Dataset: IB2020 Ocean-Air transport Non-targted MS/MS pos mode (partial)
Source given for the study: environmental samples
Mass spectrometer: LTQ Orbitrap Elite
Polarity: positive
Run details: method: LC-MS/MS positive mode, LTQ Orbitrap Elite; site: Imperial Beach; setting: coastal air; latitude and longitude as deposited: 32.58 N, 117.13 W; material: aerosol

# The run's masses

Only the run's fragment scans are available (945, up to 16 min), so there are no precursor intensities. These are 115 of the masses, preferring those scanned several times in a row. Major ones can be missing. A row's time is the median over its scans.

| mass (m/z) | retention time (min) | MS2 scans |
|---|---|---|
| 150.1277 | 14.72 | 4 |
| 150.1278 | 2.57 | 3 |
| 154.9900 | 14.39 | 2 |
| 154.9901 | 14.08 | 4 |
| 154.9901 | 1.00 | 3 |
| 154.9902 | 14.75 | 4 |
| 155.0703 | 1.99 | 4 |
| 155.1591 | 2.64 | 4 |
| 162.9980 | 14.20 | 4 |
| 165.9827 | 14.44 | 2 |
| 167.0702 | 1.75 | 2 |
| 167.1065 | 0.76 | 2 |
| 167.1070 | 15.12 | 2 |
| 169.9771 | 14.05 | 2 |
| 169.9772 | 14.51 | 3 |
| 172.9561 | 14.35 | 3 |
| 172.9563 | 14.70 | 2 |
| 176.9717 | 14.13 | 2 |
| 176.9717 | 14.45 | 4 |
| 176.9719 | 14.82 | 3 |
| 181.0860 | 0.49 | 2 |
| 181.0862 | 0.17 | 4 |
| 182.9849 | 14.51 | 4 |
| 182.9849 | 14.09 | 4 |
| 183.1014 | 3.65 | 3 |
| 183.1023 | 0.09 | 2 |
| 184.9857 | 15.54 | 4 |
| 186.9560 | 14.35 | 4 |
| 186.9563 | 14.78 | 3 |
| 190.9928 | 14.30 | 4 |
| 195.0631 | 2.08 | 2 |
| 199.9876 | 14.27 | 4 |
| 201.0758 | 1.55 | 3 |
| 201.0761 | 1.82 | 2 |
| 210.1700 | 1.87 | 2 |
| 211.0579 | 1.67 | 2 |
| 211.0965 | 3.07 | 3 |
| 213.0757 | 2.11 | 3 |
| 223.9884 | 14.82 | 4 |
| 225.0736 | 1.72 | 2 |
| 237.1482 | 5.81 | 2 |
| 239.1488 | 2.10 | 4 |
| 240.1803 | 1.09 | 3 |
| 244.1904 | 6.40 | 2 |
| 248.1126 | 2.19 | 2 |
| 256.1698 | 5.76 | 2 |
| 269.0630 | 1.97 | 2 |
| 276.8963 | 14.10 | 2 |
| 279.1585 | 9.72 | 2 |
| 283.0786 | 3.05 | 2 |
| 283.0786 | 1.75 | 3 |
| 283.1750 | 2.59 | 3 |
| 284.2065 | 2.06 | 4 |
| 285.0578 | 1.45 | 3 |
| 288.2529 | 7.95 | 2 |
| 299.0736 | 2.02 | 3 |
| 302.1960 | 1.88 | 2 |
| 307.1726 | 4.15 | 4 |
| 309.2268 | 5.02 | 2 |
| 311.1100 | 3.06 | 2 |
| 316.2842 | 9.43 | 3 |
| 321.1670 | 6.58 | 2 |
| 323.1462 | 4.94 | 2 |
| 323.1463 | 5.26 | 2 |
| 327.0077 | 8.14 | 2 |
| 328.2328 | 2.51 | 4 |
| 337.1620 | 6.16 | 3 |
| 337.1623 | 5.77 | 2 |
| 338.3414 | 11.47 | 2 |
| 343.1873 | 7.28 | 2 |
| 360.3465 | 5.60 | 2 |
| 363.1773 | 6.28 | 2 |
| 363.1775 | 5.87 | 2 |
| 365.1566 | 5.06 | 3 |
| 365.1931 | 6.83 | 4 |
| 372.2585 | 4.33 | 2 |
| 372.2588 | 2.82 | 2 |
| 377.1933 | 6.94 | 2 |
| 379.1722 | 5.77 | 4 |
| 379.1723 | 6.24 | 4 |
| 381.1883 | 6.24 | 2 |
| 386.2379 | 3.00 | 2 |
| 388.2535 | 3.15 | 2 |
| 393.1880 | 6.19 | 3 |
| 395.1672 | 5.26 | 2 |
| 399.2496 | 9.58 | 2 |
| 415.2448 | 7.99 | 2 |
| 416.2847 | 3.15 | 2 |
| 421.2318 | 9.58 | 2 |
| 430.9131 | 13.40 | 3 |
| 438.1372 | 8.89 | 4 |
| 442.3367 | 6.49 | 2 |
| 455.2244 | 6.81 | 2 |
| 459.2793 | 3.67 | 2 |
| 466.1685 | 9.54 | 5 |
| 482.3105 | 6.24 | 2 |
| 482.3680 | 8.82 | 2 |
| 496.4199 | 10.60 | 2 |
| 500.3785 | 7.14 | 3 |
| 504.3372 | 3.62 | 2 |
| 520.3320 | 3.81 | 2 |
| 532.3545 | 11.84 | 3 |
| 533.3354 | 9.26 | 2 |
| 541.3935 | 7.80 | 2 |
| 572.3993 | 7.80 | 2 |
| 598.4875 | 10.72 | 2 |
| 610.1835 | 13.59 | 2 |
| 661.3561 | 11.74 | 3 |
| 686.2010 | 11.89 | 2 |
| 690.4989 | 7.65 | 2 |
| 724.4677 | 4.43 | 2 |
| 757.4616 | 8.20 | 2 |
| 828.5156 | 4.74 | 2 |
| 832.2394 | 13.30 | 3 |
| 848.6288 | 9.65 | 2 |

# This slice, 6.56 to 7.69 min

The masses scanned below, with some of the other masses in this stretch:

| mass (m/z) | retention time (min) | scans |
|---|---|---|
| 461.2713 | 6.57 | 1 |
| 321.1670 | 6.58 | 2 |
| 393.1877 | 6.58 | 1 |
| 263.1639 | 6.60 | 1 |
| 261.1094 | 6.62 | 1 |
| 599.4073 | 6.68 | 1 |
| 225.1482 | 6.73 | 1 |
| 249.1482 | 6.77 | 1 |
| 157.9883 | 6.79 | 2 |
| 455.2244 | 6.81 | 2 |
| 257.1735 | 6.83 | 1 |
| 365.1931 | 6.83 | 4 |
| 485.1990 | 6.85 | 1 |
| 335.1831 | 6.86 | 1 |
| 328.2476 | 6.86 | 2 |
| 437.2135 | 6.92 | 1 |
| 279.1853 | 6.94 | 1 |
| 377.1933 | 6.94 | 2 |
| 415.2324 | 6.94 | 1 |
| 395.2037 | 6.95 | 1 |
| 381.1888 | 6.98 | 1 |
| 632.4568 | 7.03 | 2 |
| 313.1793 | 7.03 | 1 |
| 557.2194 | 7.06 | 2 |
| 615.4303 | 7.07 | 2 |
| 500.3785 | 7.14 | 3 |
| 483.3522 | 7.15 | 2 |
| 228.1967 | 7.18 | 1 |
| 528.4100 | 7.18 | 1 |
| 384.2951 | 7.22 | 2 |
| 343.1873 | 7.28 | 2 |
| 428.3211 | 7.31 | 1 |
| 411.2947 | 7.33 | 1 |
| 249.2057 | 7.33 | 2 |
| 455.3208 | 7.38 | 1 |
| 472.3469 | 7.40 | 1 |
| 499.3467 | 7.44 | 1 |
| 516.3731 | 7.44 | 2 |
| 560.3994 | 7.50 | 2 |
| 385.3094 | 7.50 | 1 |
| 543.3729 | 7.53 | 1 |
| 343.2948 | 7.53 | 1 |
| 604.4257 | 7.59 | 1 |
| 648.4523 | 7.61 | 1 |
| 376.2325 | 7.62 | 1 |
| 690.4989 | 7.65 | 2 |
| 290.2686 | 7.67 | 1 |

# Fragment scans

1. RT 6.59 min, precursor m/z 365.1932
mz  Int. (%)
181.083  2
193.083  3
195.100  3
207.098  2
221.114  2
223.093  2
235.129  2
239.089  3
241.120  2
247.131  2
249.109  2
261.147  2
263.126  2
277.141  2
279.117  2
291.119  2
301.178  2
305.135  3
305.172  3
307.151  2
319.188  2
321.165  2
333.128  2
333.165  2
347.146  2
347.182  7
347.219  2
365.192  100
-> Tentative composition C18H30NaO6+.
Peak assignments: 181.083 C8H14NaO3+ (loss of C10H16O3); 193.083 C9H14NaO3+ (loss of C9H16O3); 195.100 C9H16NaO3+ (loss of C9H14O3); 207.098 C10H16NaO3+ (loss of C8H14O3); 221.114 C11H18NaO3+ (loss of C7H12O3); 223.093 C10H16NaO4+ (loss of C8H14O2); 235.129 C12H20NaO3+ (loss of C6H10O3); 239.089 C10H16NaO5+ (loss of C8H14O); 247.131 C15H19O3+; 249.109 C12H18NaO4+ (loss of C6H12O2); 261.147 C16H21O3+; 263.126 C13H20NaO4+ (loss of C5H10O2); 277.141 C14H22NaO4+ (loss of C4H8O2); 291.119 C14H20NaO5+ (loss of C4H10O); 305.135 C15H22NaO5+ (loss of C3H8O); 305.172 C16H26NaO4+ (loss of C2H4O2); 307.151 C15H24NaO5+ (loss of C3H6O); 319.188 C17H28NaO4+ (loss of CH2O2); 321.165 C16H26NaO5+ (loss of C2H4O); 333.165 C17H26NaO5+ (loss of CH4O); 347.182 C18H28NaO5+ (loss of H2O); 365.192 C18H30NaO6+ (precursor)

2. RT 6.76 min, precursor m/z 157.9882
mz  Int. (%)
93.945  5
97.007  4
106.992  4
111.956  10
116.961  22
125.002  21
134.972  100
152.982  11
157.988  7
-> Reads as inorganic or metal-containing ion.

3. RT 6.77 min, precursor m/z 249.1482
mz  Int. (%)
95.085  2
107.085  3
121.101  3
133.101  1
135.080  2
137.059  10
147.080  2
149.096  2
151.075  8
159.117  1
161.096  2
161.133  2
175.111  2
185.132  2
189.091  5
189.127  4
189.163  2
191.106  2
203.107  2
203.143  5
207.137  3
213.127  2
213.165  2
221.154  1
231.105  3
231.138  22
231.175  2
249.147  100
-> Likely formula C15H20O3 ([M+H]+, ion C15H21O3+).
Peak assignments: 95.085 C7H11+ (loss of C8H10O3); 107.085 C8H11+ (loss of C7H10O3); 121.101 C9H13+ (loss of C6H8O3); 133.101 C10H13+ (loss of C5H8O3); 135.080 C9H11O+ (loss of C6H10O2); 137.059 C8H9O2+ (loss of C7H12O); 147.080 C10H11O+ (loss of C5H10O2); 149.096 C10H13O+ (loss of C5H8O2); 151.075 C9H11O2+ (loss of C6H10O); 159.117 C12H15+ (loss of C3H6O3); 161.096 C11H13O+ (loss of C4H8O2); 161.133 C12H17+ (loss of C3H4O3); 175.111 C12H15O+ (loss of C3H6O2); 185.132 C14H17+ (loss of CH2O2 + H2O); 189.091 C12H13O2+ (loss of C3H8O); 189.127 C13H17O+ (loss of C2H4O2); 191.106 C12H15O2+ (loss of C3H6O); 203.107 C13H15O2+ (loss of C2H6O); 203.143 C14H19O+ (loss of CH2O2); 207.137 C13H19O2+ (loss of C2H2O); 213.127 C15H17O+ (loss of 2 H2O); 231.138 C15H19O2+ (loss of H2O); 249.147 C15H21O3+ (precursor)

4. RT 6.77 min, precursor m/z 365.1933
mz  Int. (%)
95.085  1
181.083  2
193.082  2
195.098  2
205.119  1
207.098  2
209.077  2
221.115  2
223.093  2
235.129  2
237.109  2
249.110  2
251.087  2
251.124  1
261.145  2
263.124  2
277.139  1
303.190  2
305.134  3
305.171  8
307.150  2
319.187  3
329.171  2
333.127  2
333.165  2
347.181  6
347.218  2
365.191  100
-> Tentative composition C18H30NaO6+.
Peak assignments: 95.085 C7H11+; 181.083 C8H14NaO3+ (loss of C10H16O3); 193.082 C9H14NaO3+ (loss of C9H16O3); 195.098 C9H16NaO3+ (loss of C9H14O3); 205.119 C11H18NaO2+ (loss of C7H12O4); 207.098 C10H16NaO3+ (loss of C8H14O3); 209.077 C9H14NaO4+ (loss of C9H16O2); 221.115 C11H18NaO3+ (loss of C7H12O3); 223.093 C10H16NaO4+ (loss of C8H14O2); 235.129 C12H20NaO3+ (loss of C6H10O3); 237.109 C11H18NaO4+ (loss of C7H12O2); 249.110 C12H18NaO4+ (loss of C6H12O2); 251.124 C12H20NaO4+ (loss of C6H10O2); 261.145 C14H22NaO3+ (loss of C4H8O3); 263.124 C13H20NaO4+ (loss of C5H10O2); 277.139 C14H22NaO4+ (loss of C4H8O2); 305.134 C15H22NaO5+ (loss of C3H8O); 305.171 C16H26NaO4+ (loss of C2H4O2); 307.150 C15H24NaO5+ (loss of C3H6O); 319.187 C17H28NaO4+ (loss of CH2O2); 347.181 C18H28NaO5+ (loss of H2O); 365.191 C18H30NaO6+ (precursor)

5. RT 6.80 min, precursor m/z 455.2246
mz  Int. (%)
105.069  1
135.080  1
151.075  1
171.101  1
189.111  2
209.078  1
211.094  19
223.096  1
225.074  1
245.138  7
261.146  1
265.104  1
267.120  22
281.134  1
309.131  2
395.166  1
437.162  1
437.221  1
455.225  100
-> Likely formula C21H36O9 ([M+Na]+, ion C21H36NaO9+).
Peak assignments: 135.080 C9H11O+; 151.075 C9H11O2+; 171.101 C9H15O3+; 189.111 C9H17O4+; 209.078 C9H14NaO4+; 211.094 C9H16NaO4+; 245.138 C12H21O5+; 265.104 C12H18NaO5+ (loss of C9H18O4); 267.120 C12H20NaO5+ (loss of C9H16O4); 309.131 C14H22NaO6+ (loss of C7H14O3); 395.166 C18H28NaO8+ (loss of C3H8O); 455.225 C21H36NaO9+ (precursor)

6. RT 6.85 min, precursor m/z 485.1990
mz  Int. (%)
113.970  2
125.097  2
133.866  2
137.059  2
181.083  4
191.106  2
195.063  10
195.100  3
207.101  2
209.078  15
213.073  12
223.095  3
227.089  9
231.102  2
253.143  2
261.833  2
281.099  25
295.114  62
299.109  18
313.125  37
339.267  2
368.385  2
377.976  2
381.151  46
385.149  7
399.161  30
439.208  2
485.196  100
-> Likely formula C21H34O11 ([M+Na]+, ion C21H34NaO11+).
Peak assignments: 181.083 C8H14NaO3+; 195.063 C8H12NaO4+; 195.100 C11H15O3+; 209.078 C9H14NaO4+; 213.073 C8H14NaO5+; 223.095 C12H15O4+; 227.089 C9H16NaO5+; 281.099 C12H18NaO6+; 295.114 C13H20NaO6+ (loss of C8H14O5); 299.109 C12H20NaO7+ (loss of C9H14O4); 313.125 C13H22NaO7+ (loss of C8H12O4); 381.151 C17H26NaO8+ (loss of C4H8O3); 385.149 C18H25O9+; 399.161 C17H28NaO9+ (loss of C4H6O2); 485.196 C21H34NaO11+ (precursor)
Structure candidates for C21H34O11 [M+Na]+, most likely first: COC(=O)CC(C)OC(=O)CC(C)OC(=O)CC(C)OC(=O)CC(C)OC(=O)CC(C)O (in silico): 0.20; something else: 0.80

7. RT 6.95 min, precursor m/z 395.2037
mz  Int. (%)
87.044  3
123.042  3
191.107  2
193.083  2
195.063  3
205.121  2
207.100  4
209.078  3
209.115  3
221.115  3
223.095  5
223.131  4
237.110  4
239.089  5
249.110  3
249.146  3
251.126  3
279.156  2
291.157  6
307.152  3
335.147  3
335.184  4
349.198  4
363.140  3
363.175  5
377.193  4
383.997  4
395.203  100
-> Tentative composition C19H32NaO7+.
Peak assignments: 87.044 C4H7O2+; 123.042 C5H8NaO2+; 191.107 C12H15O2+; 193.083 C9H14NaO3+; 195.063 C8H12NaO4+; 205.121 C13H17O2+; 209.078 C9H14NaO4+ (loss of C10H18O3); 209.115 C10H18NaO3+ (loss of C9H14O4); 221.115 C11H18NaO3+ (loss of C8H14O4); 223.095 C12H15O4+; 223.131 C11H20NaO3+ (loss of C8H12O4); 237.110 C11H18NaO4+ (loss of C8H14O3); 239.089 C10H16NaO5+ (loss of C9H16O2); 249.110 C12H18NaO4+ (loss of C7H14O3); 249.146 C13H22NaO3+ (loss of C6H10O4); 251.126 C14H19O4+; 279.156 C14H24NaO4+ (loss of C5H8O3); 291.157 C17H23O4+; 307.152 C15H24NaO5+ (loss of C4H8O2); 335.184 C19H27O5+; 349.198 C18H30NaO5+ (loss of CH2O2); 377.193 C19H30NaO6+ (loss of H2O); 395.203 C19H32NaO7+ (precursor)

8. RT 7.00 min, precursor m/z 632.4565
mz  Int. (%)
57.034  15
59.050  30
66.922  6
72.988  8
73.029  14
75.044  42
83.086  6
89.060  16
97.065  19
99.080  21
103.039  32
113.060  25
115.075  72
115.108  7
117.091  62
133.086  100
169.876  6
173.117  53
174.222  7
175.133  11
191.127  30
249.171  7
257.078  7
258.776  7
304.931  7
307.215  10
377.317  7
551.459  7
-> Likely formula C30H62O12 ([M+NH4]+, ion C30H66NO12+).
Peak assignments: 57.034 C3H5O+; 59.050 C3H7O+; 73.029 C3H5O2+; 75.044 C3H7O2+; 83.086 C6H11+; 89.060 C4H9O2+; 97.065 C6H9O+; 99.080 C6H11O+; 103.039 C4H7O3+; 113.060 C6H9O2+; 115.075 C6H11O2+; 117.091 C6H13O2+; 133.086 C6H13O3+; 173.117 C9H17O3+; 175.133 C9H19O3+; 191.127 C9H19O4+

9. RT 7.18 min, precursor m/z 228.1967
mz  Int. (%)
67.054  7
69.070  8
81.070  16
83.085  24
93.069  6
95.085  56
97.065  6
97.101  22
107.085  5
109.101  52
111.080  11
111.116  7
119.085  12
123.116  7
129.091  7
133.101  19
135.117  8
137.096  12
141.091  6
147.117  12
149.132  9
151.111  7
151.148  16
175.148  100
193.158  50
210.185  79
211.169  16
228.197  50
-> Neutral losses: H2O to 210.185, H2O + NH3 to 193.158. Small ions: 151.148 C11H19+, 141.091 C8H13O2+, 129.091 C7H13O2+, 123.116 C9H15+, 111.116 C8H15+, 111.080 C7H11O+, 109.101 C8H13+, 97.101 C7H13+, 97.065 C6H9O+, 95.085 C7H11+, 83.085 C6H11+, 81.070 C6H9+, 69.070 C5H9+, 67.054 C5H7+. No confident formula. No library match.

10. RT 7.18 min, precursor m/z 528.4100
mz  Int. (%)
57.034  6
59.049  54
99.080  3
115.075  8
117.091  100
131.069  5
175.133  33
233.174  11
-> Likely formula C26H54O9 ([M+NH4]+, ion C26H58NO9+). Likely class: Organooxygen compounds.
Peak assignments: 57.034 C3H5O+; 59.049 C3H7O+; 115.075 C6H11O2+; 117.091 C6H13O2+; 131.069 C6H11O3+; 175.133 C9H19O3+; 233.174 C12H25O4+
Structure candidates for C26H54O9 [M+NH4]+, most likely first: CCOC(C)COC(C)COC(C)COC(C)COC(C)COC(C)COC(C)COC(C)CO: 0.35; CCOCC(C)OCC(C)OCC(C)OCC(C)OCC(C)OCC(C)OCC(C)OCC(C)O: 0.19; something else: 0.46

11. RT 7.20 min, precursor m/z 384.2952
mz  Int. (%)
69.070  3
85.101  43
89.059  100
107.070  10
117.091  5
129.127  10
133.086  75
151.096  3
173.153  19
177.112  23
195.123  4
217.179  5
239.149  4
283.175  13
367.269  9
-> Likely formula C18H38O7 ([M+NH4]+, ion C18H42NO7+). Likely class: Organooxygen compounds.
Peak assignments: 85.101 C6H13+; 89.059 C4H9O2+; 107.070 C4H11O3+; 117.091 C6H13O2+; 129.127 C8H17O+; 133.086 C6H13O3+; 173.153 C10H21O2+; 177.112 C8H17O4+; 239.149 C10H23O6+ (loss of C8H19NO); 283.175 C12H27O7+ (loss of C6H15N); 367.269 C18H39O7+ (loss of NH3)
Structure candidates for C18H38O7 [M+NH4]+, most likely first: CCCCCCOCCOCCOCCOCCOCCOCCO: 0.16; CCC(C)CCOCCOCCOCCOCCOCCOCCO: 0.10; CC(C)CCCOCCOCCOCCOCCOCCOCCO (in silico): 0.04; something else: 0.70

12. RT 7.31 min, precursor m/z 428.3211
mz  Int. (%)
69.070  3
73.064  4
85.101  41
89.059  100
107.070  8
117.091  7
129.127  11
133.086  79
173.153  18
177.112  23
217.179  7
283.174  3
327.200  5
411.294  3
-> Likely formula C20H42O8 ([M+NH4]+, ion C20H46NO8+).
Peak assignments: 73.064 C4H9O+; 85.101 C6H13+; 89.059 C4H9O2+; 107.070 C4H11O3+; 117.091 C6H13O2+; 129.127 C8H17O+; 133.086 C6H13O3+; 173.153 C10H21O2+; 177.112 C8H17O4+; 217.179 C12H25O3+; 327.200 C14H31O8+ (loss of C6H15N)
Structure candidates for C20H42O8 [M+NH4]+, most likely first: CCCCCCOCCOCCOCCOCCOCCOCCOCCO: 0.47; CCC(C)CCOCCOCCOCCOCCOCCOCCOCCO: 0.12; something else: 0.41

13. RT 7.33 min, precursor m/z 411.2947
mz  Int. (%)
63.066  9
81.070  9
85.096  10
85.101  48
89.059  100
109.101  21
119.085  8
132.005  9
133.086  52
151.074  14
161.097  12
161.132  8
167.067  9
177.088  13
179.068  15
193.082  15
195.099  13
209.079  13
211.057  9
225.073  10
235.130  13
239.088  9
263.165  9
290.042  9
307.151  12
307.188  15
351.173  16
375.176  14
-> Appears at about the same time as scan 12, and the two masses fit one molecule, C20H42O8, as [M+NH4]+ there and [M+H]+ here. So this ion is probably C20H43O8+.
Peak assignments: 81.070 C6H9+; 85.101 C6H13+; 89.059 C4H9O2+; 109.101 C8H13+; 119.085 C9H11+; 133.086 C6H13O3+; 151.074 C9H11O2+; 161.132 C12H17+
Structure candidates for C20H42O8 [M+H]+, most likely first: CCCCCCOCCOCCOCCOCCOCCOCCOCCO: 0.35; CCC(C)CCOCCOCCOCCOCCOCCOCCOCCO: 0.05; something else: 0.60

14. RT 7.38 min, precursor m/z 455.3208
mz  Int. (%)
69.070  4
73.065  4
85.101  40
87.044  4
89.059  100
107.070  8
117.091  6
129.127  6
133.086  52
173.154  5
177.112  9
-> Ion formula C22H47O9+; adduct and structure open. Likely class: Organooxygen compounds.
Peak assignments: 73.065 C4H9O+; 85.101 C6H13+; 89.059 C4H9O2+; 107.070 C4H11O3+; 117.091 C6H13O2+; 129.127 C8H17O+; 133.086 C6H13O3+; 173.154 C10H21O2+; 177.112 C8H17O4+

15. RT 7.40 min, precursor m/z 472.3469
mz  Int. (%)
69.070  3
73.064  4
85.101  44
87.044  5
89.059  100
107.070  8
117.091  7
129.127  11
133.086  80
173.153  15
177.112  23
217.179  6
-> [M+NH4]+ of C22H46O9; best candidate, uncertain: CCCCCCOCCOCCOCCOCCOCCOCCOCCOCCO. Likely class: Organooxygen compounds.
Peak assignments: 85.101 C6H13+; 87.044 C4H7O2+; 89.059 C4H9O2+; 107.070 C4H11O3+; 117.091 C6H13O2+; 129.127 C8H17O+; 133.086 C6H13O3+; 173.153 C10H21O2+; 177.112 C8H17O4+; 217.179 C12H25O3+
Structure candidates for C22H46O9 [M+NH4]+, most likely first: CCCCCCOCCOCCOCCOCCOCCOCCOCCOCCO: 0.59; CCC(C)CCOCCOCCOCCOCCOCCOCCOCCOCCO: 0.08; something else: 0.33

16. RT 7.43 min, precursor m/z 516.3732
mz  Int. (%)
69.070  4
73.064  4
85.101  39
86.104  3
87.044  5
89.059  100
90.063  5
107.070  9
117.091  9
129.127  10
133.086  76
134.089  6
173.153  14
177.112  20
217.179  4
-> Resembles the [M+NH4]+ spectrum of Polidocanol (CCCCCCCCCCCCOCCOCCOCCOCCOCCOCCOCCOCCOCCO, m/z 600.4681); the precursor differs by -C6H12. Ion C24H54NO10+, neutral C24H50O10. Probably C6H12 fewer (shorter chain); the site is not known. The formula is firmer than the structure.
Peak assignments: 69.070 C5H9+; 73.064 C4H9O+; 85.101 C6H13+; 87.044 C4H7O2+; 89.059 C4H9O2+; 107.070 C4H11O3+; 117.091 C6H13O2+; 129.127 C8H17O+; 133.086 C6H13O3+; 173.153 C10H21O2+; 177.112 C8H17O4+; 217.179 C12H25O3+

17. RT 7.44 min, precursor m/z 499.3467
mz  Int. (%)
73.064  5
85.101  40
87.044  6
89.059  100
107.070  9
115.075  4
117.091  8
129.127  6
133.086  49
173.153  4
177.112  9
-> Appears at about the same time as scan 16, and together they fit one molecule, C24H50O10, as [M+NH4]+ there and [M+H]+ here. The ion is then C24H51O10+.
Peak assignments: 73.064 C4H9O+; 85.101 C6H13+; 87.044 C4H7O2+; 89.059 C4H9O2+; 107.070 C4H11O3+; 115.075 C6H11O2+; 117.091 C6H13O2+; 129.127 C8H17O+; 133.086 C6H13O3+; 177.112 C8H17O4+

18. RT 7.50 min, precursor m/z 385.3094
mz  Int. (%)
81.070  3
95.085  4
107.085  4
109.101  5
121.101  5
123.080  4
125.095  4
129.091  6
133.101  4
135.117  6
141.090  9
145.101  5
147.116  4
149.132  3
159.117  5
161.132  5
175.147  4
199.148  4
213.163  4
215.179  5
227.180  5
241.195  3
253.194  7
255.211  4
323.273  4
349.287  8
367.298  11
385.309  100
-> Ion formula C26H41O2+; adduct and structure open. Likely class: Steroids and steroid derivatives.
Peak assignments: 81.070 C6H9+; 95.085 C7H11+; 107.085 C8H11+; 109.101 C8H13+; 121.101 C9H13+; 123.080 C8H11O+; 125.095 C8H13O+; 129.091 C7H13O2+; 133.101 C10H13+; 135.117 C10H15+; 141.090 C8H13O2+; 145.101 C11H13+; 147.116 C11H15+; 149.132 C11H17+; 159.117 C12H15+; 161.132 C12H17+; 175.147 C13H19+; 199.148 C15H19+ (loss of C11H22O2); 213.163 C16H21+ (loss of C10H20O2); 215.179 C16H23+ (loss of C10H18O2); 241.195 C18H25+ (loss of C8H16O2); 253.194 C19H25+ (loss of C7H16O2); 255.211 C19H27+ (loss of C7H14O2); 323.273 C24H35+ (loss of C2H6O2); 349.287 C26H37+ (loss of 2 H2O); 367.298 C26H39O+ (loss of H2O); 385.309 C26H41O2+ (precursor)

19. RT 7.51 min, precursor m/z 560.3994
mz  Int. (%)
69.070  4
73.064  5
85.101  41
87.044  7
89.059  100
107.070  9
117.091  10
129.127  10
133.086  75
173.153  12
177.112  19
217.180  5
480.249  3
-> [M+NH4]+ of C26H54O11; best candidate, uncertain: CCCCCCOCCOCCOCCOCCOCCOCCOCCOCCOCCOCCO.
Peak assignments: 73.064 C4H9O+; 85.101 C6H13+; 87.044 C4H7O2+; 89.059 C4H9O2+; 107.070 C4H11O3+; 117.091 C6H13O2+; 129.127 C8H17O+; 133.086 C6H13O3+; 173.153 C10H21O2+; 177.112 C8H17O4+; 217.180 C12H25O3+
Structure candidates for C26H54O11 [M+NH4]+, most likely first: CCCCCCOCCOCCOCCOCCOCCOCCOCCOCCOCCOCCO: 0.52; CCC(C)CCOCCOCCOCCOCCOCCOCCOCCOCCOCCOCCO (in silico): 0.03; something else: 0.45

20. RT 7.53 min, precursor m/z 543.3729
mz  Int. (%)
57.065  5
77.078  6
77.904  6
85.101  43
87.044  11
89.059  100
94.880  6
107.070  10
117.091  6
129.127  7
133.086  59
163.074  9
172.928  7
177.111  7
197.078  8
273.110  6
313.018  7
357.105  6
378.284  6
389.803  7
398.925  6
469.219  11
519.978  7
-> Comes out with scan 19, and the two masses fit one molecule, C26H54O11, as [M+NH4]+ there and [M+H]+ here. That would make the ion C26H55O11+.
Peak assignments: 85.101 C6H13+; 87.044 C4H7O2+; 89.059 C4H9O2+; 107.070 C4H11O3+; 117.091 C6H13O2+; 129.127 C8H17O+; 133.086 C6H13O3+; 177.111 C8H17O4+
Structure candidates for C26H54O11 [M+H]+, most likely first: CCCCCCOCCOCCOCCOCCOCCOCCOCCOCCOCCOCCO: 0.41; something else: 0.59

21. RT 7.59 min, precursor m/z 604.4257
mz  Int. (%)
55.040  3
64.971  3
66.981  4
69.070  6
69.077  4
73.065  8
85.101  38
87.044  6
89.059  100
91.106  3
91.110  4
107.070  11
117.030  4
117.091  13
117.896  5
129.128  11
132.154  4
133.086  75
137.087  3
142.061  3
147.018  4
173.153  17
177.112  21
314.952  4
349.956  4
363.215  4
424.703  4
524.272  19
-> Likely formula C28H58O12 ([M+NH4]+, ion C28H62NO12+). Likely class: Organooxygen compounds.
Peak assignments: 69.070 C5H9+; 73.065 C4H9O+; 85.101 C6H13+; 87.044 C4H7O2+; 89.059 C4H9O2+; 107.070 C4H11O3+; 117.091 C6H13O2+; 129.128 C8H17O+; 133.086 C6H13O3+; 173.153 C10H21O2+; 177.112 C8H17O4+
Structure candidates for C28H58O12 [M+NH4]+, most likely first: CCCCCCOCCOCCOCCOCCOCCOCCOCCOCCOCCOCCOCCO: 0.49; CCC(C)CCOCCOCCOCCOCCOCCOCCOCCOCCOCCOCCOCCO (in silico): 0.04; something else: 0.47

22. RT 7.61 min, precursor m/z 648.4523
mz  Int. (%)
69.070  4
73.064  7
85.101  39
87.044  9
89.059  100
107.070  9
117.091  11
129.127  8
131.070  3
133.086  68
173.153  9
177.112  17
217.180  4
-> [M+NH4]+ of C30H62O13; best candidate, uncertain: CCCCCCOCCOCCOCCOCCOCCOCCOCCOCCOCCOCCOCCOCCO. Likely class: Organooxygen compounds.
Peak assignments: 69.070 C5H9+; 73.064 C4H9O+; 85.101 C6H13+; 87.044 C4H7O2+; 89.059 C4H9O2+; 107.070 C4H11O3+; 117.091 C6H13O2+; 129.127 C8H17O+; 133.086 C6H13O3+; 173.153 C10H21O2+; 177.112 C8H17O4+
Structure candidates for C30H62O13 [M+NH4]+, most likely first: CCCCCCOCCOCCOCCOCCOCCOCCOCCOCCOCCOCCOCCOCCO: 0.53; CCC(C)CCOCCOCCOCCOCCOCCOCCOCCOCCOCCOCCOCCOCCO (in silico): 0.03; something else: 0.44

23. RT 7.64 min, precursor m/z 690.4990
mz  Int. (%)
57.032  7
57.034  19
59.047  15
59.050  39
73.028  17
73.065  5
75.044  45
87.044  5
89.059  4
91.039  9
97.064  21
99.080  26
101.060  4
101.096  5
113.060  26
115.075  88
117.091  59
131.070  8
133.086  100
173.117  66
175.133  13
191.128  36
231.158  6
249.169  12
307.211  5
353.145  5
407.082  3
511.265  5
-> Likely formula C33H68O13 ([M+NH4]+, ion C33H72NO13+).
Peak assignments: 57.034 C3H5O+; 59.050 C3H7O+; 73.028 C3H5O2+; 73.065 C4H9O+; 75.044 C3H7O2+; 87.044 C4H7O2+; 91.039 C3H7O3+; 97.064 C6H9O+; 99.080 C6H11O+; 101.096 C6H13O+; 113.060 C6H9O2+; 115.075 C6H11O2+; 117.091 C6H13O2+; 131.070 C6H11O3+; 133.086 C6H13O3+; 173.117 C9H17O3+; 175.133 C9H19O3+; 191.128 C9H19O4+; 231.158 C12H23O4+; 249.169 C12H25O5+; 307.211 C15H31O6+

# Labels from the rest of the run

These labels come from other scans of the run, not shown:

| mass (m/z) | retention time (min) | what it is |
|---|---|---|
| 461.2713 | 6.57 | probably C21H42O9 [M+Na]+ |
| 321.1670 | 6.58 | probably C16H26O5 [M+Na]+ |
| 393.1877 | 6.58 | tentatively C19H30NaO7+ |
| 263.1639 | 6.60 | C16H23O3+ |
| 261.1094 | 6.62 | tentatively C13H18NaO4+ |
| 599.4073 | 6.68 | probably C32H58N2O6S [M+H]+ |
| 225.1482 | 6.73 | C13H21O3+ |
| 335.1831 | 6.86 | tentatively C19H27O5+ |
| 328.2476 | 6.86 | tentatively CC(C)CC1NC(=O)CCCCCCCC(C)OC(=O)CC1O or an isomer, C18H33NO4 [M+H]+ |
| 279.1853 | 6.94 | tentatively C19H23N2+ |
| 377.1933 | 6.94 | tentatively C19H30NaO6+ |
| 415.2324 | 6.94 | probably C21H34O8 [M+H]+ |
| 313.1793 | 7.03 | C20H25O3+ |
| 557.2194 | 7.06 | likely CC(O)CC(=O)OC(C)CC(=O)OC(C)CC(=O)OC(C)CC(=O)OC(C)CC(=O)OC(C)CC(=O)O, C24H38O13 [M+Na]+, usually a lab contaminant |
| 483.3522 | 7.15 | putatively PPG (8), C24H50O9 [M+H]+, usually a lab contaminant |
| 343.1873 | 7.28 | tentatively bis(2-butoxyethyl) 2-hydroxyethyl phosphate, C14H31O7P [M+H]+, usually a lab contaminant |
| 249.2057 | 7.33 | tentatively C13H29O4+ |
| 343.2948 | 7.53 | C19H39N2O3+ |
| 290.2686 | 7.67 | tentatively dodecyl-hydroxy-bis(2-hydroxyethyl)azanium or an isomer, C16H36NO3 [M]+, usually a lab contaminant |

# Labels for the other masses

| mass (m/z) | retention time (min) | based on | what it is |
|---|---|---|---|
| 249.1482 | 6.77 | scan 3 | probably C15H20O3 [M+H]+ |
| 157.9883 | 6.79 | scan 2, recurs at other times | probably an inorganic or metal-containing ion (perhaps background, or a peak's tail) |
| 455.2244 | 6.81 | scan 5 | probably C21H36O9 [M+Na]+ |
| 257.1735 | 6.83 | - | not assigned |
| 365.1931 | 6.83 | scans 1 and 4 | tentatively C18H30NaO6+ |
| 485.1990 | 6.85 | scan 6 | probably C21H34O11 [M+Na]+ |
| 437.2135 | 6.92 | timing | probably [M+Na]+ of the molecule that gives 415.2324 (C21H34O8) |
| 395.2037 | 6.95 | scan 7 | tentatively C19H32NaO7+ |
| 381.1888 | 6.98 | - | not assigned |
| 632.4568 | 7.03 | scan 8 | probably C30H62O12 [M+NH4]+ |
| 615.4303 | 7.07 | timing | probably [M+H]+ of the molecule that gives 632.4568 (C30H62O12) |
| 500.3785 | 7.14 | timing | probably [M+NH4]+ of the molecule that gives 483.3522 (putatively PPG (8)), usually a lab contaminant |
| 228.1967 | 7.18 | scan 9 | not assigned |
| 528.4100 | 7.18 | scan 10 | probably C26H54O9 [M+NH4]+ |
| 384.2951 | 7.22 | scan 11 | probably C18H38O7 [M+NH4]+, in a PEG-type series, so probably a contaminant |
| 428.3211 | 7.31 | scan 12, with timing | probably [M+NH4]+ of the molecule that gives 411.2947 (C20H42O8) |
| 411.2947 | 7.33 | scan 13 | probably C20H42O8 [M+H]+ |
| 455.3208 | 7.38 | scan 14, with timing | probably [M+H]+ of the molecule that gives 472.3469 (tentatively CCCCCCOCCOCCOCCOCCOCCOCCOCCOCCO), usually a lab contaminant |
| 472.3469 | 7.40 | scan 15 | tentatively CCCCCCOCCOCCOCCOCCOCCOCCOCCOCCO, C22H46O9 [M+NH4]+, usually a lab contaminant |
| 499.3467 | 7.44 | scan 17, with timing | probably [M+H]+ of the molecule that gives 516.3731 (C24H50O10), in a PEG-type series, so probably a contaminant |
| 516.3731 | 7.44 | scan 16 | probably C24H50O10 [M+NH4]+, in a PEG-type series, so probably a contaminant |
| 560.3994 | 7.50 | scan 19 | tentatively CCCCCCOCCOCCOCCOCCOCCOCCOCCOCCOCCOCCO, C26H54O11 [M+NH4]+, usually a lab contaminant |
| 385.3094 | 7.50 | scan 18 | C26H41O2+ |
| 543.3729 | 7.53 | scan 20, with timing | probably [M+H]+ of the molecule that gives 560.3994 (tentatively CCCCCCOCCOCCOCCOCCOCCOCCOCCOCCOCCOCCO), usually a lab contaminant |
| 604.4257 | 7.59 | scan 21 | probably C28H58O12 [M+NH4]+, in a PEG-type series, so probably a contaminant |
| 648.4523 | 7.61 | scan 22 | tentatively CCCCCCOCCOCCOCCOCCOCCOCCOCCOCCOCCOCCOCCOCCO, C30H62O13 [M+NH4]+, usually a lab contaminant |
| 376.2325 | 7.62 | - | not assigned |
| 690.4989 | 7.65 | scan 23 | probably C33H68O13 [M+NH4]+ |

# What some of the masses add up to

- At 6.94 min, 2 masses probably come from one molecule, C21H34O8: 415.2324 [M+H]+ and 437.2135 [M+Na]+.
- At 7.03 min, 2 masses probably come from one molecule, C30H62O12: 632.4568 [M+NH4]+ and 615.4303 [M+H]+.
- At 7.15 min, 2 masses probably come from one molecule, putatively PPG (8) (C24H50O9), usually a lab contaminant: 483.3522 [M+H]+ and 500.3785 [M+NH4]+.
- At 7.33 min, 2 masses probably come from one molecule, C20H42O8: 411.2947 [M+H]+ and 428.3211 [M+NH4]+.
- At 7.40 min, 2 masses probably come from one molecule, tentatively CCCCCCOCCOCCOCCOCCOCCOCCOCCOCCO (C22H46O9), usually a lab contaminant: 472.3469 [M+NH4]+ and 455.3208 [M+H]+.
- At 7.44 min, 2 masses probably come from one molecule, C24H50O10, in a PEG-type series, so probably a contaminant: 516.3731 [M+NH4]+ and 499.3467 [M+H]+.
- At 7.50 min, 2 masses probably come from one molecule, tentatively CCCCCCOCCOCCOCCOCCOCCOCCOCCOCCOCCOCCO (C26H54O11), usually a lab contaminant: 560.3994 [M+NH4]+ and 543.3729 [M+H]+.